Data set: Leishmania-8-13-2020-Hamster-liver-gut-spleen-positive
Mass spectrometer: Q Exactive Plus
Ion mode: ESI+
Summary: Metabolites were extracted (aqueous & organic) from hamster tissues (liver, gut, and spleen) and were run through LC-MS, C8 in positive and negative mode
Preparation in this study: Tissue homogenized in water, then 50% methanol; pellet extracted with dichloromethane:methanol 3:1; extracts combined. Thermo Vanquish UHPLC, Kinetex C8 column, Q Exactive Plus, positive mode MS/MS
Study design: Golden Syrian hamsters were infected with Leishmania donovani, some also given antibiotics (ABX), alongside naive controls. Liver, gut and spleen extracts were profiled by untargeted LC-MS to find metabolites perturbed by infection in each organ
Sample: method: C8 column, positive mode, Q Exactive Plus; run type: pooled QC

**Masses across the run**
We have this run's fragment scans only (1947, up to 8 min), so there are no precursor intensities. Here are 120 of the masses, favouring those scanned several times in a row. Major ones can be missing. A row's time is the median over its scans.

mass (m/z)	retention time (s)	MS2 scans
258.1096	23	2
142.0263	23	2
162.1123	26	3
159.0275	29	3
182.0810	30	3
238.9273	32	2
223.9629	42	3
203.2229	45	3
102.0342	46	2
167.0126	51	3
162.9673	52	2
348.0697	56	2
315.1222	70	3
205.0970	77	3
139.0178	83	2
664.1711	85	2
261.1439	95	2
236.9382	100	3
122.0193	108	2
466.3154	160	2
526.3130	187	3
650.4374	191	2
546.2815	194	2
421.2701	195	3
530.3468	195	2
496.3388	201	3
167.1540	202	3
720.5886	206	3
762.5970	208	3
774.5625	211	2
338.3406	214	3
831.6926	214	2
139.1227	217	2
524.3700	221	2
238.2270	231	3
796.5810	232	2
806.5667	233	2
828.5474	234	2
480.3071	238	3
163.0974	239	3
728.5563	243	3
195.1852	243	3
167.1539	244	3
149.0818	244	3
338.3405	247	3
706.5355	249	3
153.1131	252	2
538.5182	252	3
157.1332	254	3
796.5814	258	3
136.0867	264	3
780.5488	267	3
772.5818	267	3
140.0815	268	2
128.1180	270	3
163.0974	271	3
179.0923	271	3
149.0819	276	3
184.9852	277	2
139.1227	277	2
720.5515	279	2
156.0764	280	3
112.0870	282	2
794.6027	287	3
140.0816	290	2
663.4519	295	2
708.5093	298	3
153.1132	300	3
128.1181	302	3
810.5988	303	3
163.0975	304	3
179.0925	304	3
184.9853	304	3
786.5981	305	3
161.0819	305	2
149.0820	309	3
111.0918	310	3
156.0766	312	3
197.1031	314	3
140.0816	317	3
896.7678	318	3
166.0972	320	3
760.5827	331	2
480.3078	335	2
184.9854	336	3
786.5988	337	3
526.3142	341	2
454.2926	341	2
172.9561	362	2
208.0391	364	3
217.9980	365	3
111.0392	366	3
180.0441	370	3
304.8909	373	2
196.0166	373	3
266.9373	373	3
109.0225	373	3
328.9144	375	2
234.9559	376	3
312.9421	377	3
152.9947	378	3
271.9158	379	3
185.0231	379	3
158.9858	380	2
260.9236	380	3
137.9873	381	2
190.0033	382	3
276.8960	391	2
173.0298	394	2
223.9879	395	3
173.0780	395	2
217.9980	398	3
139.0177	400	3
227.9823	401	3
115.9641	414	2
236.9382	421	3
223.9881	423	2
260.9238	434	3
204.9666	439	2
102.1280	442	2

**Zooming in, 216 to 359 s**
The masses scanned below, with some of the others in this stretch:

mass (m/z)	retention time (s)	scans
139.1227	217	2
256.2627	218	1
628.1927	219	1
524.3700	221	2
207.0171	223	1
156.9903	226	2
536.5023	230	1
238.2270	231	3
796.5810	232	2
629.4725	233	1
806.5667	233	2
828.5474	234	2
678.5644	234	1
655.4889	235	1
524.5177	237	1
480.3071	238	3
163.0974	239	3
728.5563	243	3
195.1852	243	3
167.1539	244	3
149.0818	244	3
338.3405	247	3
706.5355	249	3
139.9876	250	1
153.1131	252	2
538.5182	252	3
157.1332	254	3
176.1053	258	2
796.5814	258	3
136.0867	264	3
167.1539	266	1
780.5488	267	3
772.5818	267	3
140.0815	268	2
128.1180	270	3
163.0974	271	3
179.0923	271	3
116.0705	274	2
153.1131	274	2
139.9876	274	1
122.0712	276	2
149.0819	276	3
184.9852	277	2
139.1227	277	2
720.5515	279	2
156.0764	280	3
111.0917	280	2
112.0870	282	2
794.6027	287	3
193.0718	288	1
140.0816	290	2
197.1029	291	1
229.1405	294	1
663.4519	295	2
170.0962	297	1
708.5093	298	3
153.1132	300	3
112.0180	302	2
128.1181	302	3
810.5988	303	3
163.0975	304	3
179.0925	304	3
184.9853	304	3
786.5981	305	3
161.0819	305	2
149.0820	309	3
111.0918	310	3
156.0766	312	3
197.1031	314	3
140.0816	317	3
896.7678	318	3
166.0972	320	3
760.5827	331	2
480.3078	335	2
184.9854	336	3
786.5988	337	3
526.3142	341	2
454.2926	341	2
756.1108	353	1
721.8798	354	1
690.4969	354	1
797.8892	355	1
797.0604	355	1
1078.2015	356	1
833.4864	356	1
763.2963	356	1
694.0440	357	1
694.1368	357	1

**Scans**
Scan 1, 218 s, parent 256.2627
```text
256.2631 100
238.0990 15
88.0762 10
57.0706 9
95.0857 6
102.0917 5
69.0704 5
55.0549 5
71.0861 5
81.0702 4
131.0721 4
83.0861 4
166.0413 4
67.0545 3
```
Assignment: Likely formula C16H33NO ([M+H]+, ion C16H34NO+).
Chance of each structure for C16H33NO [M+H]+:
- Palmitamide, CCCCCCCCCCCCCCCC(N)=O, p=0.20
- something else, p=0.80
Assigned peaks:
- 55.0549: C4H7+
- 57.0706: C4H9+
- 67.0545: C5H7+
- 69.0704: C5H9+
- 71.0861: C5H11+
- 81.0702: C6H9+
- 83.0861: C6H11+
- 88.0762: C4H10NO+
- 95.0857: C7H11+
- 102.0917: C5H12NO+
- 256.2631: C16H34NO+ (precursor)

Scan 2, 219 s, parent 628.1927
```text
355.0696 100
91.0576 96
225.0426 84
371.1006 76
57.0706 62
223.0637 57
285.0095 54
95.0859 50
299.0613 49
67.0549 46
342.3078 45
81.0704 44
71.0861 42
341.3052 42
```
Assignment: Likely siloxane background ion.

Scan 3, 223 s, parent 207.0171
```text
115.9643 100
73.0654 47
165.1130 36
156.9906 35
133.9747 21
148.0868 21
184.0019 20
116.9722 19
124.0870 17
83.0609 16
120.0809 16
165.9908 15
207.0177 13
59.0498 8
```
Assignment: Small ions: 83.0609 C4H7N2+, 59.0498 C3H7O+. No confident formula. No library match.

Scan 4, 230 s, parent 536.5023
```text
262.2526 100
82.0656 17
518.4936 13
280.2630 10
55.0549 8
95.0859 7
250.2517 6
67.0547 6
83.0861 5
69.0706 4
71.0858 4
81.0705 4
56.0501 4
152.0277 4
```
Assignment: Tentatively the lipid Cer 34:2;O2 (C34H65NO3, [M+H]+).
Assigned peaks:
- 55.0549: C4H7+
- 56.0501: C3H6N+
- 67.0547: C5H7+
- 69.0706: C5H9+
- 71.0858: C5H11+
- 81.0705: C6H9+
- 82.0656: C5H8N+
- 83.0861: C6H11+
- 95.0859: C7H11+
- 262.2526: C18H32N+
- 280.2630: C18H34NO+
- 518.4936: C34H64NO2+ (loss of H2O)

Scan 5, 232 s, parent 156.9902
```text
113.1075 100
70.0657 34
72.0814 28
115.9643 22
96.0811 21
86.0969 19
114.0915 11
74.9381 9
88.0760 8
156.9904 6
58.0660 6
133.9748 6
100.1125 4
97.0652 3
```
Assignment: No confident formula. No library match.

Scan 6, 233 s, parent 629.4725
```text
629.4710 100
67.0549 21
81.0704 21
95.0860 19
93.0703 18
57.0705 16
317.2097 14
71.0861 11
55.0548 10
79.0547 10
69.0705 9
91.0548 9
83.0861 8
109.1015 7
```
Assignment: Small ions: 109.1015 C8H13+, 95.0860 C7H11+, 93.0703 C7H9+, 91.0548 C7H7+, 83.0861 C6H11+, 81.0704 C6H9+, 79.0547 C6H7+, 71.0861 C5H11+, 69.0705 C5H9+, 67.0549 C5H7+, 57.0705 C4H9+, 55.0548 C4H7+. Possible markers: 91.0548 (benzyl or tropylium). No confident formula. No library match.

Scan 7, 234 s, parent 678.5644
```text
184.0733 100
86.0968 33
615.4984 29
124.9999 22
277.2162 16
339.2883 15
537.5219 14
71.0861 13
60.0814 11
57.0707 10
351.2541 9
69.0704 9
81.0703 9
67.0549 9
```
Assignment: Small ions: 86.0968 C5H12N+, 81.0703 C6H9+, 71.0861 C5H11+, 69.0704 C5H9+, 67.0549 C5H7+, 60.0814 C3H10N+, 57.0707 C4H9+. No confident formula. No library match.

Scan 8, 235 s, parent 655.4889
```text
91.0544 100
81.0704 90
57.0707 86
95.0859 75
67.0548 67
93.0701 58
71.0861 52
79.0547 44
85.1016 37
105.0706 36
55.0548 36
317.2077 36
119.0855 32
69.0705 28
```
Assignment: Best ion formula, uncertain: C39H68NaO6+.
Assigned peaks:
- 55.0548: C4H7+
- 57.0707: C4H9+
- 67.0548: C5H7+
- 69.0705: C5H9+
- 71.0861: C5H11+
- 79.0547: C6H7+
- 81.0704: C6H9+
- 85.1016: C6H13+
- 91.0544: C7H7+
- 93.0701: C7H9+
- 95.0859: C7H11+
- 105.0706: C8H9+
- 119.0855: C9H11+

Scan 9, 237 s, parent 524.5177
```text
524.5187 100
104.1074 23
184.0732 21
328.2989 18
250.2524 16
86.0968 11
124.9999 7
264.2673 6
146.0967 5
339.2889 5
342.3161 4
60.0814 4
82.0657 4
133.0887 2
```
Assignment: Small ions: 146.0967 C10H12N+, 104.1074 C5H14NO+, 86.0968 C5H12N+, 82.0657 C5H8N+, 60.0814 C3H10N+. Possible markers: 104.1074 (choline). No confident formula. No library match.

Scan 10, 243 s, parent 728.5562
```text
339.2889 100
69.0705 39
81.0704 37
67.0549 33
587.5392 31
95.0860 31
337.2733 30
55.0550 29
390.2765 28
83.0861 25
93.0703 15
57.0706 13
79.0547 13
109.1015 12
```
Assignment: Likely formula C41H78NO7P ([M+H]+, ion C41H79NO7P+).
Assigned peaks:
- 55.0550: C4H7+
- 57.0706: C4H9+
- 67.0549: C5H7+
- 69.0705: C5H9+
- 79.0547: C6H7+
- 81.0704: C6H9+
- 83.0861: C6H11+
- 93.0703: C7H9+
- 95.0860: C7H11+
- 109.1015: C8H13+
- 337.2733: C21H37O3+
- 339.2889: C21H39O3+
- 390.2765: C20H41NO4P+
- 587.5392: C39H71O3+

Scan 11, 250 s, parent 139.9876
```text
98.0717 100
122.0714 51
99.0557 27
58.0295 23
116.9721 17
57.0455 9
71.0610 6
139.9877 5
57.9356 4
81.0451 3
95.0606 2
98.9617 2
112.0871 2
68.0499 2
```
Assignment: No confident formula. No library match.

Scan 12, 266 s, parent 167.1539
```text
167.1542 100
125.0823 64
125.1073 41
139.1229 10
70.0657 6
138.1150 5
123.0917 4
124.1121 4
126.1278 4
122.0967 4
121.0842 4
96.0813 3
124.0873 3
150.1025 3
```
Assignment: Best ion formula, uncertain: C10H19N2+.

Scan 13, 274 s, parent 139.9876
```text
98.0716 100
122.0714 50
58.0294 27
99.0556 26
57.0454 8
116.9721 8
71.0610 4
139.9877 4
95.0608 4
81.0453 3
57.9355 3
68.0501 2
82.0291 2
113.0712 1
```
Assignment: No confident formula. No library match.

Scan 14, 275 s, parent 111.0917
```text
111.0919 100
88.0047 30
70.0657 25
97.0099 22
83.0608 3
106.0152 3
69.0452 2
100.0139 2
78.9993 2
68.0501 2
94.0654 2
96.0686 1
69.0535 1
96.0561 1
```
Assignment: Ion formula C6H11N2+; adduct and structure open.

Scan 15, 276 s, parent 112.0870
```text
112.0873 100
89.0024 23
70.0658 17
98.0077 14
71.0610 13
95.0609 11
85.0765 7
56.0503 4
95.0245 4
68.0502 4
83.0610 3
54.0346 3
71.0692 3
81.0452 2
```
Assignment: Ion formula C5H10N3+; adduct and structure open. Likely class: Azoles.
Assigned peaks:
- 54.0346: C3H4N+ (loss of C2H6N2)
- 56.0503: C3H6N+ (loss of C2H4N2)
- 68.0502: C4H6N+ (loss of CH4N2)
- 70.0658: C4H8N+ (loss of CH2N2)
- 71.0610: C3H7N2+ (loss of C2H3N)
- 81.0452: C4H5N2+ (loss of CH5N)
- 83.0610: C4H7N2+ (loss of CH3N)
- 85.0765: C4H9N2+ (loss of HCN)
- 95.0609: C5H7N2+ (loss of NH3)
- 112.0873: C5H10N3+ (precursor)

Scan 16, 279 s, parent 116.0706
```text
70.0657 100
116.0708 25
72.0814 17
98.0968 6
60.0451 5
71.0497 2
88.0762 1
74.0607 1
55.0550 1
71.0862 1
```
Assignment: [M+H]+ of C5H9NO2, probably Proline, O=C(O)C1CCCN1.
Chance of each structure for C5H9NO2 [M+H]+:
- Proline, O=C(O)C1CCCN1, p=0.81
- something else, p=0.19
Assigned peaks:
- 60.0451: C2H6NO+ (loss of C3H4O)
- 70.0657: C4H8N+ pyrrolinium (proline/pyrrolidine immonium)
- 72.0814: C4H10N+ (loss of CO2)
- 116.0708: C5H10NO2+ (precursor)

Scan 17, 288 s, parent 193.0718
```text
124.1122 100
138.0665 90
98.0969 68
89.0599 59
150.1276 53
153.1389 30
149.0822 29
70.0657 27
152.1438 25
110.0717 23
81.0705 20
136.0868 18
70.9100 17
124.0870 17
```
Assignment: Precursor loses CO2 to 149.0822. Small ions: 138.0665 C6H8N3O+, 89.0599 C4H9O2+, 70.0657 C4H8N+. Possible markers: 89.0599 (polyethylene glycol unit), 70.0657 (proline immonium). No confident formula. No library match.

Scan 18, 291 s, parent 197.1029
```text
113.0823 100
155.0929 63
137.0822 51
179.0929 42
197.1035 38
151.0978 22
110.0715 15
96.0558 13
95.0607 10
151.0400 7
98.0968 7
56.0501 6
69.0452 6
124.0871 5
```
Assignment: Likely formula C8H12N4O2 ([M+H]+, ion C8H13N4O2+). This scan alone may not settle the call.
Assigned peaks:
- 56.0501: C3H6N+
- 69.0452: C3H5N2+
- 95.0607: C5H7N2+
- 96.0558: C4H6N3+
- 98.0968: C6H12N+ (loss of C2HN3O2)
- 110.0715: C5H8N3+ (loss of C3H5NO2)
- 113.0823: C4H9N4+ (loss of C4H4O2)
- 124.0871: C6H10N3+ (loss of C2H3NO2)
- 137.0822: C6H9N4+ (loss of C2H4O2)
- 151.0978: C7H11N4+ (loss of CH2O2)
- 155.0929: C6H11N4O+ (loss of C2H2O)
- 179.0929: C8H11N4O+ (loss of H2O)
- 197.1035: C8H13N4O2+ (precursor)

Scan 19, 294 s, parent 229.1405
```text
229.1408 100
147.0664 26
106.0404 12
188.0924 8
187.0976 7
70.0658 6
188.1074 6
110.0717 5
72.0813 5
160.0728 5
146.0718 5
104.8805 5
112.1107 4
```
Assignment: No confident formula. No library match.

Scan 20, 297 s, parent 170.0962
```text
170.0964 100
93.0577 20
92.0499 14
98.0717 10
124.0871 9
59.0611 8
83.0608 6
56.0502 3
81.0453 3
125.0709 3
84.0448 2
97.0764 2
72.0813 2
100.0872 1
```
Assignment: Ion formula C12H12N+; adduct and structure open.

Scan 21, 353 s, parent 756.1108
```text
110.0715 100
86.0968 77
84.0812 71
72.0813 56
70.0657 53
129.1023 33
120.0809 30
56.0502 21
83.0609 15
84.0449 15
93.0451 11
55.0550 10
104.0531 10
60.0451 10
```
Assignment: Small ions: 120.0809 C8H10N+, 110.0715 C5H8N3+, 93.0451 C5H5N2+, 86.0968 C5H12N+, 84.0812 C5H10N+, 84.0449 C4H6NO+, 83.0609 C4H7N2+, 72.0813 C4H10N+, 70.0657 C4H8N+, 60.0451 C2H6NO+, 56.0502 C3H6N+, 55.0550 C4H7+. Possible markers: 120.0809 (phenylalanine immonium), 110.0715 (histidine immonium), 86.0968 (leucine or isoleucine immonium). No confident formula. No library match.

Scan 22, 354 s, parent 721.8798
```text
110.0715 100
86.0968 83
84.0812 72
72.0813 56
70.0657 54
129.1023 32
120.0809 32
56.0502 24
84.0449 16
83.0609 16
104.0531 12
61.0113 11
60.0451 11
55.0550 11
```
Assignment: Small ions: 120.0809 C8H10N+, 110.0715 C5H8N3+, 86.0968 C5H12N+, 84.0812 C5H10N+, 84.0449 C4H6NO+, 83.0609 C4H7N2+, 72.0813 C4H10N+, 70.0657 C4H8N+, 60.0451 C2H6NO+, 56.0502 C3H6N+, 55.0550 C4H7+. Possible markers: 120.0809 (phenylalanine immonium), 110.0715 (histidine immonium), 86.0968 (leucine or isoleucine immonium). No confident formula. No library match.

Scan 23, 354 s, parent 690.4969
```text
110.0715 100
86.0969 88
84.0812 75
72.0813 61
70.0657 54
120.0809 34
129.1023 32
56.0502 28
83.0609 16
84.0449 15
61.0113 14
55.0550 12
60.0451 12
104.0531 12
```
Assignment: Small ions: 120.0809 C8H10N+, 110.0715 C5H8N3+, 86.0969 C5H12N+, 84.0812 C5H10N+, 84.0449 C4H6NO+, 83.0609 C4H7N2+, 72.0813 C4H10N+, 70.0657 C4H8N+, 60.0451 C2H6NO+, 56.0502 C3H6N+, 55.0550 C4H7+. Possible markers: 120.0809 (phenylalanine immonium), 110.0715 (histidine immonium), 86.0969 (leucine or isoleucine immonium). Tentative formulas, best first: C46H64N3O2+ 0.09. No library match.

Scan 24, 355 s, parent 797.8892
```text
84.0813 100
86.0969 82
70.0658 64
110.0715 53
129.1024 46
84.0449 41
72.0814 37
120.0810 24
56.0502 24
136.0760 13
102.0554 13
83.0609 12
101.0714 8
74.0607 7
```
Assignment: Small ions: 136.0760 C8H10NO+, 120.0810 C8H10N+, 110.0715 C5H8N3+, 102.0554 C4H8NO2+, 101.0714 C4H9N2O+, 86.0969 C5H12N+, 84.0813 C5H10N+, 84.0449 C4H6NO+, 83.0609 C4H7N2+, 74.0607 C3H8NO+, 72.0814 C4H10N+, 70.0658 C4H8N+, 56.0502 C3H6N+. Possible markers: 120.0810 (phenylalanine immonium), 110.0715 (histidine immonium), 86.0969 (leucine or isoleucine immonium). No confident formula. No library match.

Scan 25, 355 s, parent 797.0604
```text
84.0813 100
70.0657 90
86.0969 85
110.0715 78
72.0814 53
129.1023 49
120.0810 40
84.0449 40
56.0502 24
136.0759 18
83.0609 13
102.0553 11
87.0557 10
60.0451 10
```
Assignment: Small ions: 120.0810 C8H10N+, 110.0715 C5H8N3+, 102.0553 C4H8NO2+, 87.0557 C3H7N2O+, 86.0969 C5H12N+, 84.0813 C5H10N+, 84.0449 C4H6NO+, 83.0609 C4H7N2+, 72.0814 C4H10N+, 70.0657 C4H8N+, 60.0451 C2H6NO+, 56.0502 C3H6N+. Possible markers: 120.0810 (phenylalanine immonium), 110.0715 (histidine immonium), 86.0969 (leucine or isoleucine immonium). No confident formula. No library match.

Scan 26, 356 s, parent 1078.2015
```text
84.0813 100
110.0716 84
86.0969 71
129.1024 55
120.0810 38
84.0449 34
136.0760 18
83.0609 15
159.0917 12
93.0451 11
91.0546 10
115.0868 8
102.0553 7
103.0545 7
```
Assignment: Small ions: 159.0917 C10H11N2+, 136.0760 C8H10NO+, 120.0810 C8H10N+, 115.0868 C5H11N2O+, 110.0716 C5H8N3+, 103.0545 C8H7+, 102.0553 C4H8NO2+, 93.0451 C5H5N2+, 91.0546 C7H7+, 86.0969 C5H12N+, 84.0813 C5H10N+, 84.0449 C4H6NO+, 83.0609 C4H7N2+. Possible markers: 136.0760 (tyrosine immonium), 120.0810 (phenylalanine immonium), 110.0716 (histidine immonium). No confident formula. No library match.

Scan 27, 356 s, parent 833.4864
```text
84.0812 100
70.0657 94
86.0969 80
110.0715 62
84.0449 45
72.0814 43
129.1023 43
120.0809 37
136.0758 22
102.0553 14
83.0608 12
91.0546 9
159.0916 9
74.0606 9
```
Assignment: Small ions: 159.0916 C10H11N2+, 120.0809 C8H10N+, 110.0715 C5H8N3+, 102.0553 C4H8NO2+, 91.0546 C7H7+, 86.0969 C5H12N+, 84.0812 C5H10N+, 84.0449 C4H6NO+, 83.0608 C4H7N2+, 74.0606 C3H8NO+, 72.0814 C4H10N+, 70.0657 C4H8N+. Possible markers: 120.0809 (phenylalanine immonium), 110.0715 (histidine immonium), 84.0812 (lysine or pipecolate immonium). No confident formula. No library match.

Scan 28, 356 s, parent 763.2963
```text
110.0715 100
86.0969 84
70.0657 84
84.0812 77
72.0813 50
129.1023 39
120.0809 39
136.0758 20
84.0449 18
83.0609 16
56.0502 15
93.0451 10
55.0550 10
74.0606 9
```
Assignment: Small ions: 120.0809 C8H10N+, 110.0715 C5H8N3+, 93.0451 C5H5N2+, 86.0969 C5H12N+, 84.0812 C5H10N+, 84.0449 C4H6NO+, 83.0609 C4H7N2+, 74.0606 C3H8NO+, 72.0813 C4H10N+, 70.0657 C4H8N+, 56.0502 C3H6N+, 55.0550 C4H7+. Possible markers: 120.0809 (phenylalanine immonium), 110.0715 (histidine immonium), 86.0969 (leucine or isoleucine immonium). No confident formula. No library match.

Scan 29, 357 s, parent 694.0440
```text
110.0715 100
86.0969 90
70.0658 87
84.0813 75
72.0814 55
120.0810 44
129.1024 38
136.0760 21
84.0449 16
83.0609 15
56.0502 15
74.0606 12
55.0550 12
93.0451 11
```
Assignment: Small ions: 136.0760 C8H10NO+, 120.0810 C8H10N+, 110.0715 C5H8N3+, 93.0451 C5H5N2+, 86.0969 C5H12N+, 84.0813 C5H10N+, 84.0449 C4H6NO+, 83.0609 C4H7N2+, 74.0606 C3H8NO+, 72.0814 C4H10N+, 70.0658 C4H8N+, 56.0502 C3H6N+, 55.0550 C4H7+. Possible markers: 136.0760 (tyrosine immonium), 120.0810 (phenylalanine immonium), 110.0715 (histidine immonium). No confident formula. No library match.

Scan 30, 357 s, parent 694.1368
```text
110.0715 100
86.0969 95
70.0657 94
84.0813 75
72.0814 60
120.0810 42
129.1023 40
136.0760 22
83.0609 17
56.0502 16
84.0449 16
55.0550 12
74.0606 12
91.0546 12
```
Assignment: Small ions: 136.0760 C8H10NO+, 120.0810 C8H10N+, 110.0715 C5H8N3+, 91.0546 C7H7+, 86.0969 C5H12N+, 84.0813 C5H10N+, 84.0449 C4H6NO+, 83.0609 C4H7N2+, 74.0606 C3H8NO+, 72.0814 C4H10N+, 70.0657 C4H8N+, 56.0502 C3H6N+, 55.0550 C4H7+. Possible markers: 136.0760 (tyrosine immonium), 120.0810 (phenylalanine immonium), 110.0715 (histidine immonium). No confident formula. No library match.

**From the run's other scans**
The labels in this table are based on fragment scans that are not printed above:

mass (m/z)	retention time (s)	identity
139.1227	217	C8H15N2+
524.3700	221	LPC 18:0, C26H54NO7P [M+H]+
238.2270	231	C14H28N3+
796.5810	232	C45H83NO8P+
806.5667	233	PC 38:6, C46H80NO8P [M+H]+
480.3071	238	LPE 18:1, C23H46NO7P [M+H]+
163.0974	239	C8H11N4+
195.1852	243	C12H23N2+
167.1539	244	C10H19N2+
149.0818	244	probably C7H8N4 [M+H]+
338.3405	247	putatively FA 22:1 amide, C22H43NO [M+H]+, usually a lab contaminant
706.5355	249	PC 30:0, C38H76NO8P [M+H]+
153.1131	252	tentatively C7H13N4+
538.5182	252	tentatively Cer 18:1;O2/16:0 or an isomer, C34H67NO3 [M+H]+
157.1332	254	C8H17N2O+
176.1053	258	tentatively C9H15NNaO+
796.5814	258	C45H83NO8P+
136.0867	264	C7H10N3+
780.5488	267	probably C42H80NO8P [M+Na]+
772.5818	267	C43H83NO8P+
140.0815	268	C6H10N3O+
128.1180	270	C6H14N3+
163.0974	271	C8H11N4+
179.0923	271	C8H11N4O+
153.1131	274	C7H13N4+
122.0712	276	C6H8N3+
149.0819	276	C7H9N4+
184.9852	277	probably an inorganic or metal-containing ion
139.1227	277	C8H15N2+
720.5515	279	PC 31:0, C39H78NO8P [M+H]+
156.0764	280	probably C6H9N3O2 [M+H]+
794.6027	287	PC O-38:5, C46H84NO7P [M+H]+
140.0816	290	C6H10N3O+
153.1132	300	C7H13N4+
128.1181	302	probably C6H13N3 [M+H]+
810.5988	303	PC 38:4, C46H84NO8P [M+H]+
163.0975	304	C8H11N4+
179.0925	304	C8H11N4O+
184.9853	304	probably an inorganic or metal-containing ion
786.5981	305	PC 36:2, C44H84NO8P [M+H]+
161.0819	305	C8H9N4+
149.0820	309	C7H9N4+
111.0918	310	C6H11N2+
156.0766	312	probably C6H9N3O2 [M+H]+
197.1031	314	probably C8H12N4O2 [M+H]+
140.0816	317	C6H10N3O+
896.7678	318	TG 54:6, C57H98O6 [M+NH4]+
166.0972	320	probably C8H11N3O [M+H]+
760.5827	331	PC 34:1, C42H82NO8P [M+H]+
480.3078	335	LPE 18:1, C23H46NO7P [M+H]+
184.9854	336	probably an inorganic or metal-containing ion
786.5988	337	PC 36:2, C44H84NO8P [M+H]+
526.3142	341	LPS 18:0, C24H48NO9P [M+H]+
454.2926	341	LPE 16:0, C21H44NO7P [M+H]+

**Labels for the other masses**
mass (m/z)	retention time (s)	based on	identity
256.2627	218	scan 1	probably C16H33NO [M+H]+
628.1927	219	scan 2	probably a siloxane background ion
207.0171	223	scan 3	unassigned
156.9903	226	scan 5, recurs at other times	unassigned (perhaps background, or a peak's tail)
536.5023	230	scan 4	tentatively Cer 34:2;O2, C34H65NO3 [M+H]+
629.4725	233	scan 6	unassigned
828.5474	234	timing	probably [M+Na]+ of the molecule that gives 806.5667 (PC 38:6)
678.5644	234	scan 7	unassigned
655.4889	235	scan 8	tentatively C39H68NaO6+
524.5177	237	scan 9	unassigned
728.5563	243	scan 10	probably C41H78NO7P [M+H]+
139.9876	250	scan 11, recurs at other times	unassigned (perhaps background, or a peak's tail)
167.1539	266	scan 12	tentatively C10H19N2+
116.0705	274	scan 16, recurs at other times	likely Proline, C5H9NO2 [M+H]+ (perhaps background, or a peak's tail)
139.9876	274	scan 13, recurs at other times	unassigned (perhaps background, or a peak's tail)
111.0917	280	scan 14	probably C6H11N2+
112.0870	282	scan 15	C5H10N3+
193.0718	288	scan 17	unassigned
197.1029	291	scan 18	probably C8H12N4O2 [M+H]+
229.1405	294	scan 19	unassigned
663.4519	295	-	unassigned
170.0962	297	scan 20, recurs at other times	probably C12H12N+ (perhaps background, or a peak's tail)
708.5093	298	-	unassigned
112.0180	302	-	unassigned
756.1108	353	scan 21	unassigned
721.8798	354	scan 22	unassigned
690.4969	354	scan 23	unassigned
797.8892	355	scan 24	unassigned
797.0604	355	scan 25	unassigned
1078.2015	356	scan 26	unassigned
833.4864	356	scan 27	unassigned
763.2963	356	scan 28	unassigned
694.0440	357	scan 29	unassigned
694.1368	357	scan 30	unassigned

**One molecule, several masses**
- At 233 s, 2 masses probably come from one molecule, PC 38:6 (C46H80NO8P): 806.5667 [M+H]+ and 828.5474 [M+Na]+.